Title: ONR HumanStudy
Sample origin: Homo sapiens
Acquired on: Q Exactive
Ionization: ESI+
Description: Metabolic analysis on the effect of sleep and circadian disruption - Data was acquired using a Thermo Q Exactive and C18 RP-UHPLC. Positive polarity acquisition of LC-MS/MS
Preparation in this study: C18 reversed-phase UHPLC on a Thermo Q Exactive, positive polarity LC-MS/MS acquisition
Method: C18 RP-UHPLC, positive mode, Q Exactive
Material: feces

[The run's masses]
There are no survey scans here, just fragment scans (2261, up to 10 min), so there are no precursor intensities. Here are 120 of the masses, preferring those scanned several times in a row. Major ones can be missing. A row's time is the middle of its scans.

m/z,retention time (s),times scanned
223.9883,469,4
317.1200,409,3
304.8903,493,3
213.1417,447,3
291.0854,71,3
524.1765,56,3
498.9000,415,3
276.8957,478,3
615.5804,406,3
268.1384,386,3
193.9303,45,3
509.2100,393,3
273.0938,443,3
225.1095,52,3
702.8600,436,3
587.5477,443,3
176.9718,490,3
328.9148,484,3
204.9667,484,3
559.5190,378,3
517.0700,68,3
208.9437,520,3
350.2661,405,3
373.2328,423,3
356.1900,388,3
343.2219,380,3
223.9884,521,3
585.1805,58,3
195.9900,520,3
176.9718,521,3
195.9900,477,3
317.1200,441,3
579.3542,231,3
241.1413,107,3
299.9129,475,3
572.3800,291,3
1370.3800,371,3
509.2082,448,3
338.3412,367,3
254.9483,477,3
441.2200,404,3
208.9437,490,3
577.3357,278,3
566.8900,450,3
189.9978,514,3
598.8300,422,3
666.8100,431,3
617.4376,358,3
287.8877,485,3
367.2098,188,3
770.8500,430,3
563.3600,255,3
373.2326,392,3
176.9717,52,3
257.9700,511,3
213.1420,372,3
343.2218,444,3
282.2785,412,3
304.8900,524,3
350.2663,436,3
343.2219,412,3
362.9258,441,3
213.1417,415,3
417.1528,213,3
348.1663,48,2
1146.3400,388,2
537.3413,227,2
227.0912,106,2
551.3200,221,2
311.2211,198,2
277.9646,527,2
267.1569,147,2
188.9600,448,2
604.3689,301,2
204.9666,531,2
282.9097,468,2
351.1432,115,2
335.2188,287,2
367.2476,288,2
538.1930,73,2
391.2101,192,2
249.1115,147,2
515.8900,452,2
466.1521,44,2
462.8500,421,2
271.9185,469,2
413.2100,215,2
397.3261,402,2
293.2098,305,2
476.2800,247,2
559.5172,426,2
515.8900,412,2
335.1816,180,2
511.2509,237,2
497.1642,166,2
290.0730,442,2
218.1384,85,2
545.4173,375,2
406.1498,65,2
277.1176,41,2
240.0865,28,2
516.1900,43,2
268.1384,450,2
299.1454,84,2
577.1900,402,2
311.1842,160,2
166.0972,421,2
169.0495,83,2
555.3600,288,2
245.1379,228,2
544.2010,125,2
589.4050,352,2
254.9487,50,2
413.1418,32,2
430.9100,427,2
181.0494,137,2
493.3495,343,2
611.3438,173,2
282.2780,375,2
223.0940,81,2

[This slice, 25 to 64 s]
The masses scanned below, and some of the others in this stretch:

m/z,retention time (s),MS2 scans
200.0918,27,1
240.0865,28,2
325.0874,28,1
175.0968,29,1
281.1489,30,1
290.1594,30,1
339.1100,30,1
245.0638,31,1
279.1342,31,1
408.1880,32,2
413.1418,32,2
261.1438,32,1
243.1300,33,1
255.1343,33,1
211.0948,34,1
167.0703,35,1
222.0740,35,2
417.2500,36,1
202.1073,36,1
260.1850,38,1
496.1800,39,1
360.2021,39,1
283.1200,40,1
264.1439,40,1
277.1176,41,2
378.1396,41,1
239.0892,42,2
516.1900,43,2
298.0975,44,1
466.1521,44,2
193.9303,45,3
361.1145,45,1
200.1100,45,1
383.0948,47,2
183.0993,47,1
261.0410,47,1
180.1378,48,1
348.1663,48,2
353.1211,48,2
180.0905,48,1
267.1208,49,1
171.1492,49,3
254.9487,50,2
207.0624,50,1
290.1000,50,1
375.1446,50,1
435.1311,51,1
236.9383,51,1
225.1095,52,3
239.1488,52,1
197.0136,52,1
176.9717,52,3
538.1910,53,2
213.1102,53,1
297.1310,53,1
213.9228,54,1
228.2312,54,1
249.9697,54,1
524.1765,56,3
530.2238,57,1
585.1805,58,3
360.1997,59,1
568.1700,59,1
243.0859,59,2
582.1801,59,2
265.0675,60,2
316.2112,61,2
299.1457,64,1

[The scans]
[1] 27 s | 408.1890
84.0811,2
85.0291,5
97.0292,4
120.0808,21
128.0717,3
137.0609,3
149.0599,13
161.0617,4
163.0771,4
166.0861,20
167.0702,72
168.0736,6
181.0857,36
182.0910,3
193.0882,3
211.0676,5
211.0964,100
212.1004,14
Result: Composition C17H30NO10+; not identified further. A better scan would help confirm this.
Fragment ions:
85.0291: C4H5O2+
97.0292: C5H5O2+
149.0599: C9H9O2+
166.0861: C9H12NO2+
167.0702: C9H11O3+
181.0857: C10H13O3+
211.0964: C11H15O4+

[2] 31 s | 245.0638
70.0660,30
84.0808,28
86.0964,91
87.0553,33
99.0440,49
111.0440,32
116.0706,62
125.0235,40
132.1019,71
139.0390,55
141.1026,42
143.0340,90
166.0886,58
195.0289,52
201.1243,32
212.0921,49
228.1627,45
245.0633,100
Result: Fragments with one fitting formula: 87.0553 C3H7N2O+, 70.0660 C4H8N+. Commonly read as 70.0660 (proline immonium), though other structures fit.

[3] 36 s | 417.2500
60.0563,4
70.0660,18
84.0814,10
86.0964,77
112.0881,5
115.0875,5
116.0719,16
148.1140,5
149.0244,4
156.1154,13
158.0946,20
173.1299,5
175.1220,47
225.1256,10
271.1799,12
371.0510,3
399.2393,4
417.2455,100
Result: Fragments with one fitting formula: 116.0719 C5H10NO2+, 115.0875 C5H11N2O+, 86.0964 C5H12N+, 84.0814 C5H10N+, 70.0660 C4H8N+. Commonly read as 86.0964 (leucine or isoleucine immonium), 70.0660 (proline immonium), though other structures fit. Tentative formulas, best first: C22H33N4O4+ 0.22.

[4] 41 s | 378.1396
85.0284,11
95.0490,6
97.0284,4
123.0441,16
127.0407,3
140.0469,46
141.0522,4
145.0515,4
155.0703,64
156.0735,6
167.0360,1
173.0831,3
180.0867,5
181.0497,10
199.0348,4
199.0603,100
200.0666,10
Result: Glucosyringic acid, COc1cc(C(=O)O)cc(OC)c1OC1OC(CO)C(O)C(O)C1O or a close isomer (C15H20O10, [M+NH4]+). Class: Tannins.
Chance of each structure for C15H20O10 [M+NH4]+:
40% Glucosyringic acid, COc1cc(C(=O)O)cc(OC)c1OC1OC(CO)C(O)C(O)C1O
12% Benzoic acid + 1O, 2MeO, O-Hex, COc1cc(C(=O)OC2OC(CO)C(O)C(O)C2O)cc(OC)c1O
48% other
Fragment ions:
85.0284: C4H5O2+
95.0490: C6H7O+
123.0441: C7H7O2+
155.0703: C8H11O3+
180.0867: C6H14NO5+
181.0497: C9H9O4+
199.0603: C9H11O5+

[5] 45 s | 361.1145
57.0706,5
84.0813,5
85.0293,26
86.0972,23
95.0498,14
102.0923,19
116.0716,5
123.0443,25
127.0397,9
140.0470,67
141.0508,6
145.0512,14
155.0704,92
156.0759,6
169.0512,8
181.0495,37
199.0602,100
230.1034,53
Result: Appears at about the same time as scan 4, and together they fit one molecule, C15H20O10, as [M+NH4]+ there and [M+H]+ here. Without that clue: Neutral losses: C6H10O5 to 199.0602, C6H12O6 to 181.0495. Fragments with one fitting formula: 116.0716 C5H10NO2+, 102.0923 C5H12NO+, 86.0972 C5H12N+, 85.0293 C4H5O2+, 84.0813 C5H10N+, 57.0706 C4H9+. Commonly read as 86.0972 (leucine or isoleucine immonium), though other structures fit. Tentative formulas, best first: C16H17N4O6+ 0.20.

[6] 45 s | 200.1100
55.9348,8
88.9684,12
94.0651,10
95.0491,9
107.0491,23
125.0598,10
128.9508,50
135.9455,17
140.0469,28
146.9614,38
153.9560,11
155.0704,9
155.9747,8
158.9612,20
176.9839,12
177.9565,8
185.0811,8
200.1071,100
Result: Fragments with one fitting formula: 94.0651 C6H8N+.

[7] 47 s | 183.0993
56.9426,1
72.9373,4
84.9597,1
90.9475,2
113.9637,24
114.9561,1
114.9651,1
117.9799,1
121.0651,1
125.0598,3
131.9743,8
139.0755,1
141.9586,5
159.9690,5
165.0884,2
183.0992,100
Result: Likely inorganic or metal-containing ion.

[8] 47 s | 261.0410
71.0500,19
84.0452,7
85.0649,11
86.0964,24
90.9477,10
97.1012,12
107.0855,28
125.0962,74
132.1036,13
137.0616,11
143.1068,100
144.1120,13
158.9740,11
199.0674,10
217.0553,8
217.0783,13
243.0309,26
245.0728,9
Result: Neutral losses: H2O to 243.0309. Fragments with one fitting formula: 107.0855 C8H11+, 84.0452 C4H6NO+.

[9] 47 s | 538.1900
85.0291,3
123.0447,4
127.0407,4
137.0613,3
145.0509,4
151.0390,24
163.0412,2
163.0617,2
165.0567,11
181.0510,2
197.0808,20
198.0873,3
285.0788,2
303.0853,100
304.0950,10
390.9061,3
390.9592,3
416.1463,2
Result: Tentative formulas, best first: C25H32NO12+ 0.22.

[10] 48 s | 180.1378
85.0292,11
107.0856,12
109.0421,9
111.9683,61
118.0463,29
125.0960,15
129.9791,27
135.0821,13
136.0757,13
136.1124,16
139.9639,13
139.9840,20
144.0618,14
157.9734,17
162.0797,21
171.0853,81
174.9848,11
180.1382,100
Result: Ion formula probably C11H18NO+. Some main peaks are unassigned, so the spectrum may be mixed.

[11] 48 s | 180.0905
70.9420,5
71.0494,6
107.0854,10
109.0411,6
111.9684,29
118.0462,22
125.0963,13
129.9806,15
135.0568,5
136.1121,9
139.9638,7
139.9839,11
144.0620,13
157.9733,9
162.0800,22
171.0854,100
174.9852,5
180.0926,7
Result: Neutral losses: H2O to 162.0800. Fragments with one fitting formula: 107.0854 C8H11+.

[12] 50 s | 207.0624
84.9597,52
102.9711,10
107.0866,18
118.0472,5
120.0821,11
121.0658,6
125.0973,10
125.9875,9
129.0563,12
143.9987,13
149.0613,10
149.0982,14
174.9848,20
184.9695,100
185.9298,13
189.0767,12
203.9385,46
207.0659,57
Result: Fragments with one fitting formula: 121.0658 C8H9O+, 107.0866 C8H11+.

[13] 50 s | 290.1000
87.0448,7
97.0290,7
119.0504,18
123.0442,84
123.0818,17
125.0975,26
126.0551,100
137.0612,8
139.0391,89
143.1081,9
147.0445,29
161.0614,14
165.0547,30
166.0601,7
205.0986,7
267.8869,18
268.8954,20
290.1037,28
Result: Ion formula probably C15H16NO5+.
Fragment ions:
87.0448: C4H7O2+
97.0290: C5H5O2+
119.0504: C8H7O+
123.0442: C7H7O2+
126.0551: C6H8NO2+
139.0391: C7H7O3+
147.0445: C9H7O2+
165.0547: C9H9O3+
290.1037: C15H16NO5+ precursor

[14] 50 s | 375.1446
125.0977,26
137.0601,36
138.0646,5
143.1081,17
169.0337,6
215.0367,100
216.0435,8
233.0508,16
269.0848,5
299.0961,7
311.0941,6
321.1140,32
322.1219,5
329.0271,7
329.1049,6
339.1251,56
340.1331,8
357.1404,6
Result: Neutral losses: 2 H2O to 339.1251, 3 H2O to 321.1140.

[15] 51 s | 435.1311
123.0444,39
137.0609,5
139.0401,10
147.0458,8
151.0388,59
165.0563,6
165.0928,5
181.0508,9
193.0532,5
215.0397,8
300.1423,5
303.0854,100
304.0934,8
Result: Likely formula C21H22O10 ([M+H]+, ion C21H23O10+).
Chance of each structure for C21H22O10 [M+H]+:
10% OCC1OC2(Cc3c(cc(O)c4c3OC(c3ccc(O)c(O)c3)C(O)C4)O2)C(O)C1O
8% Oc1ccc(C2Oc3c(c(O)cc4c3CC3(OCC(O)C(O)C3O)O4)CC2O)cc1O
82% other
Fragment ions:
123.0444: C7H7O2+
137.0609: C8H9O2+
139.0401: C7H7O3+
151.0388: C8H7O3+
181.0508: C9H9O4+
215.0397: C5H11O9+
303.0854: C16H15O6+

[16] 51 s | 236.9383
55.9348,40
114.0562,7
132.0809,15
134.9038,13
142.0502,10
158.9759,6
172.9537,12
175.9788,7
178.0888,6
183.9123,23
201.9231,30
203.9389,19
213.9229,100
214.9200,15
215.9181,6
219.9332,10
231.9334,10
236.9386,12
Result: Likely inorganic or metal-containing ion.

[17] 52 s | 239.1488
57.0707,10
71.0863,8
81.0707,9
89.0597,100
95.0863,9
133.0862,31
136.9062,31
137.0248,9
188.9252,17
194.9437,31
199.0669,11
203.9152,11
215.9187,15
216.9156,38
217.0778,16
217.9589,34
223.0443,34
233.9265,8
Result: Composition C10H23O6+; not identified further. A better scan would help confirm this. Some main peaks are unassigned, so the spectrum may be mixed.

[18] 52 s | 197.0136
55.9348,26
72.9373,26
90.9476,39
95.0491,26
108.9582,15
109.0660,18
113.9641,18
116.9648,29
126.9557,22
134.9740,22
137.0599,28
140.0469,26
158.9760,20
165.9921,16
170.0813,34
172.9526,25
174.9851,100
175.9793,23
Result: Likely inorganic or metal-containing ion.

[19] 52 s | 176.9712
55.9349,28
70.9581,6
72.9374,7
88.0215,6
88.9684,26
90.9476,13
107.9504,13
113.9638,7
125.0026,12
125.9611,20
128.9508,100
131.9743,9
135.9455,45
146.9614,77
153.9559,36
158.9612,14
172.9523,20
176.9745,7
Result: Likely inorganic or metal-containing ion.

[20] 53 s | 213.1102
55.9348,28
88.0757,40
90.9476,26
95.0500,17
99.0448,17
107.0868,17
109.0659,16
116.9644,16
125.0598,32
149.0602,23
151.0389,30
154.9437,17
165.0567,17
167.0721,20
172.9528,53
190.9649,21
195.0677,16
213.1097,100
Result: Fragments with one fitting formula: 88.0757 C4H10NO+.

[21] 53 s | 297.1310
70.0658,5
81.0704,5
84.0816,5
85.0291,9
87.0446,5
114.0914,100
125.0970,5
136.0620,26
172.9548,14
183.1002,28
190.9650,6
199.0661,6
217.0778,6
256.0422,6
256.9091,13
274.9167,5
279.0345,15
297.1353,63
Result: Fragments with one fitting formula: 85.0291 C4H5O2+, 70.0658 C4H8N+.

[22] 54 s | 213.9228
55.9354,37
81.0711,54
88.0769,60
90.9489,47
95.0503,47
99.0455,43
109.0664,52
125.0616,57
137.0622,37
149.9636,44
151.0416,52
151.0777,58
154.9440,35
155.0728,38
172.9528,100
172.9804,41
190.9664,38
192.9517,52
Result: Likely inorganic or metal-containing ion. A better scan would help confirm this.

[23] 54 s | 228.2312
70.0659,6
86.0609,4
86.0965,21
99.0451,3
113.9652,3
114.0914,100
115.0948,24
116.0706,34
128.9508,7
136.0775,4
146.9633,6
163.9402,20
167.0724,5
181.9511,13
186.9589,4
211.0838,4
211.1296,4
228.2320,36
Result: Ion formula probably C14H30NO+.
Fragment ions:
70.0659: C4H8N+
86.0965: C5H12N+
114.0914: C6H12NO+
228.2320: C14H30NO+ precursor

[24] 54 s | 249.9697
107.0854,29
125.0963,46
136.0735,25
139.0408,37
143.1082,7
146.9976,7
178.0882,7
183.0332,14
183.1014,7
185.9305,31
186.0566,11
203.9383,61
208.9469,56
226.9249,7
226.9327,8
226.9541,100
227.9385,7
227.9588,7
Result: Likely inorganic or metal-containing ion. A better scan would help confirm this.

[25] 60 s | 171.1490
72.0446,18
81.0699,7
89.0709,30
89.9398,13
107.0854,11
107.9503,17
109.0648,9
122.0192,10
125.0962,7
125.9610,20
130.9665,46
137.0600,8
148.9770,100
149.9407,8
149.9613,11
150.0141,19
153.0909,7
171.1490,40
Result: Ion formula probably C9H19N2O+. A better scan would help confirm this. Some main peaks are unassigned, so the spectrum may be mixed.

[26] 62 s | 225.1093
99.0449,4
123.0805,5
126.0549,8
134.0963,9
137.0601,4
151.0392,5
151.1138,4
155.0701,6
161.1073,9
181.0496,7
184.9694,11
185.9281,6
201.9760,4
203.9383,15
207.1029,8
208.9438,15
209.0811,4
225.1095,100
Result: Ion formula probably C10H18NaO4+. A better scan would help confirm this.

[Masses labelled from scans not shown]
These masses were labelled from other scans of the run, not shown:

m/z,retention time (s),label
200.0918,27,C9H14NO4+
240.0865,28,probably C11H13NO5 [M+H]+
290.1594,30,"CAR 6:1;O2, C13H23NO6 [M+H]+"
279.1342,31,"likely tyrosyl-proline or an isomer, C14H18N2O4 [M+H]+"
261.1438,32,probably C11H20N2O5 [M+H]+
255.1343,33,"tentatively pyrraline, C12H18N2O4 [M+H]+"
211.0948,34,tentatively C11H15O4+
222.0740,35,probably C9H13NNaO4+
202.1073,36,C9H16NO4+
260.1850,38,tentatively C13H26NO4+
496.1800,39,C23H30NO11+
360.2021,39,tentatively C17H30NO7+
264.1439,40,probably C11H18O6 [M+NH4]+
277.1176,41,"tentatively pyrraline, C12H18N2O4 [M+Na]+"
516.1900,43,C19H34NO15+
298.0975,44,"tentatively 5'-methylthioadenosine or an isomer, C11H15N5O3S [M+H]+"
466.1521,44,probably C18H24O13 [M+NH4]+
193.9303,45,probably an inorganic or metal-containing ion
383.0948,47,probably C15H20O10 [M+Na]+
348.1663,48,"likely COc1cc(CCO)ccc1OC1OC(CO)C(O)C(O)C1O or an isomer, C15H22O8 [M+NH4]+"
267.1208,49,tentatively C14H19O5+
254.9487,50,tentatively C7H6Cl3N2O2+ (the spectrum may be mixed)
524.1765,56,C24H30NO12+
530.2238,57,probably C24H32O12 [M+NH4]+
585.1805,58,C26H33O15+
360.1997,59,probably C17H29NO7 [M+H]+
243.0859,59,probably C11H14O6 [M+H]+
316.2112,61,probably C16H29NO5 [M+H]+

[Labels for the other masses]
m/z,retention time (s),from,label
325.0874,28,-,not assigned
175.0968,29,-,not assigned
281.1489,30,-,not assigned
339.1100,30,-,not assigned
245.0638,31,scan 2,not assigned
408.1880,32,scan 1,probably C17H30NO10+
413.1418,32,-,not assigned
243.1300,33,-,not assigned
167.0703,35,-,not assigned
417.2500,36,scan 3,not assigned
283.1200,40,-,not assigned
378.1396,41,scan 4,"Glucosyringic acid or an isomer, C15H20O10 [M+NH4]+"
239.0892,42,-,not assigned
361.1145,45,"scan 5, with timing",probably [M+H]+ of the molecule that gives 378.1396 (Glucosyringic acid or an isomer)
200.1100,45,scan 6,not assigned
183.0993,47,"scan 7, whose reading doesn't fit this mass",not assigned
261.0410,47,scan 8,not assigned
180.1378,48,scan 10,tentatively C11H18NO+ (the spectrum may be mixed)
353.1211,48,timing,probably [M+Na]+ of the molecule that gives 348.1663 (likely COc1cc(CCO)ccc1OC1OC(CO)C(O)C(O)C1O or an isomer)
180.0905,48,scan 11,not assigned
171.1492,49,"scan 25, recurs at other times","tentatively C9H19N2O+ (the spectrum may be mixed) (perhaps background, or a peak's tail)"
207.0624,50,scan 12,not assigned
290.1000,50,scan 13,tentatively C15H16NO5+
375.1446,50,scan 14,not assigned
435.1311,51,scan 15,probably C21H22O10 [M+H]+
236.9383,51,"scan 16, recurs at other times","probably an inorganic or metal-containing ion (perhaps background, or a peak's tail)"
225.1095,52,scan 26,tentatively C10H18NaO4+
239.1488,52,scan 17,probably C10H23O6+ (the spectrum may be mixed)
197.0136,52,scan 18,probably an inorganic or metal-containing ion
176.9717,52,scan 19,probably an inorganic or metal-containing ion
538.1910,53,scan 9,not assigned
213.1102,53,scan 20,not assigned
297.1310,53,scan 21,not assigned
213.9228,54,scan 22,probably an inorganic or metal-containing ion
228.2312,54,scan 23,tentatively C14H30NO+
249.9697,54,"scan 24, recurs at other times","probably an inorganic or metal-containing ion (perhaps background, or a peak's tail)"
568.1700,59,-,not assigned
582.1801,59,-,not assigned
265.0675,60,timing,probably [M+Na]+ of the molecule that gives 243.0859 (C11H14O6)
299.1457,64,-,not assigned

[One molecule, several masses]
- At 41 s, 2 masses probably come from one molecule, Glucosyringic acid or an isomer (C15H20O10): 378.1396 [M+NH4]+ and 361.1145 [M+H]+.
- At 48 s, 2 masses probably come from one molecule, likely COc1cc(CCO)ccc1OC1OC(CO)C(O)C(O)C1O or an isomer (C15H22O8): 348.1663 [M+NH4]+ and 353.1211 [M+Na]+.
- At 59 s, 2 masses probably come from one molecule, C11H14O6: 243.0859 [M+H]+ and 265.0675 [M+Na]+.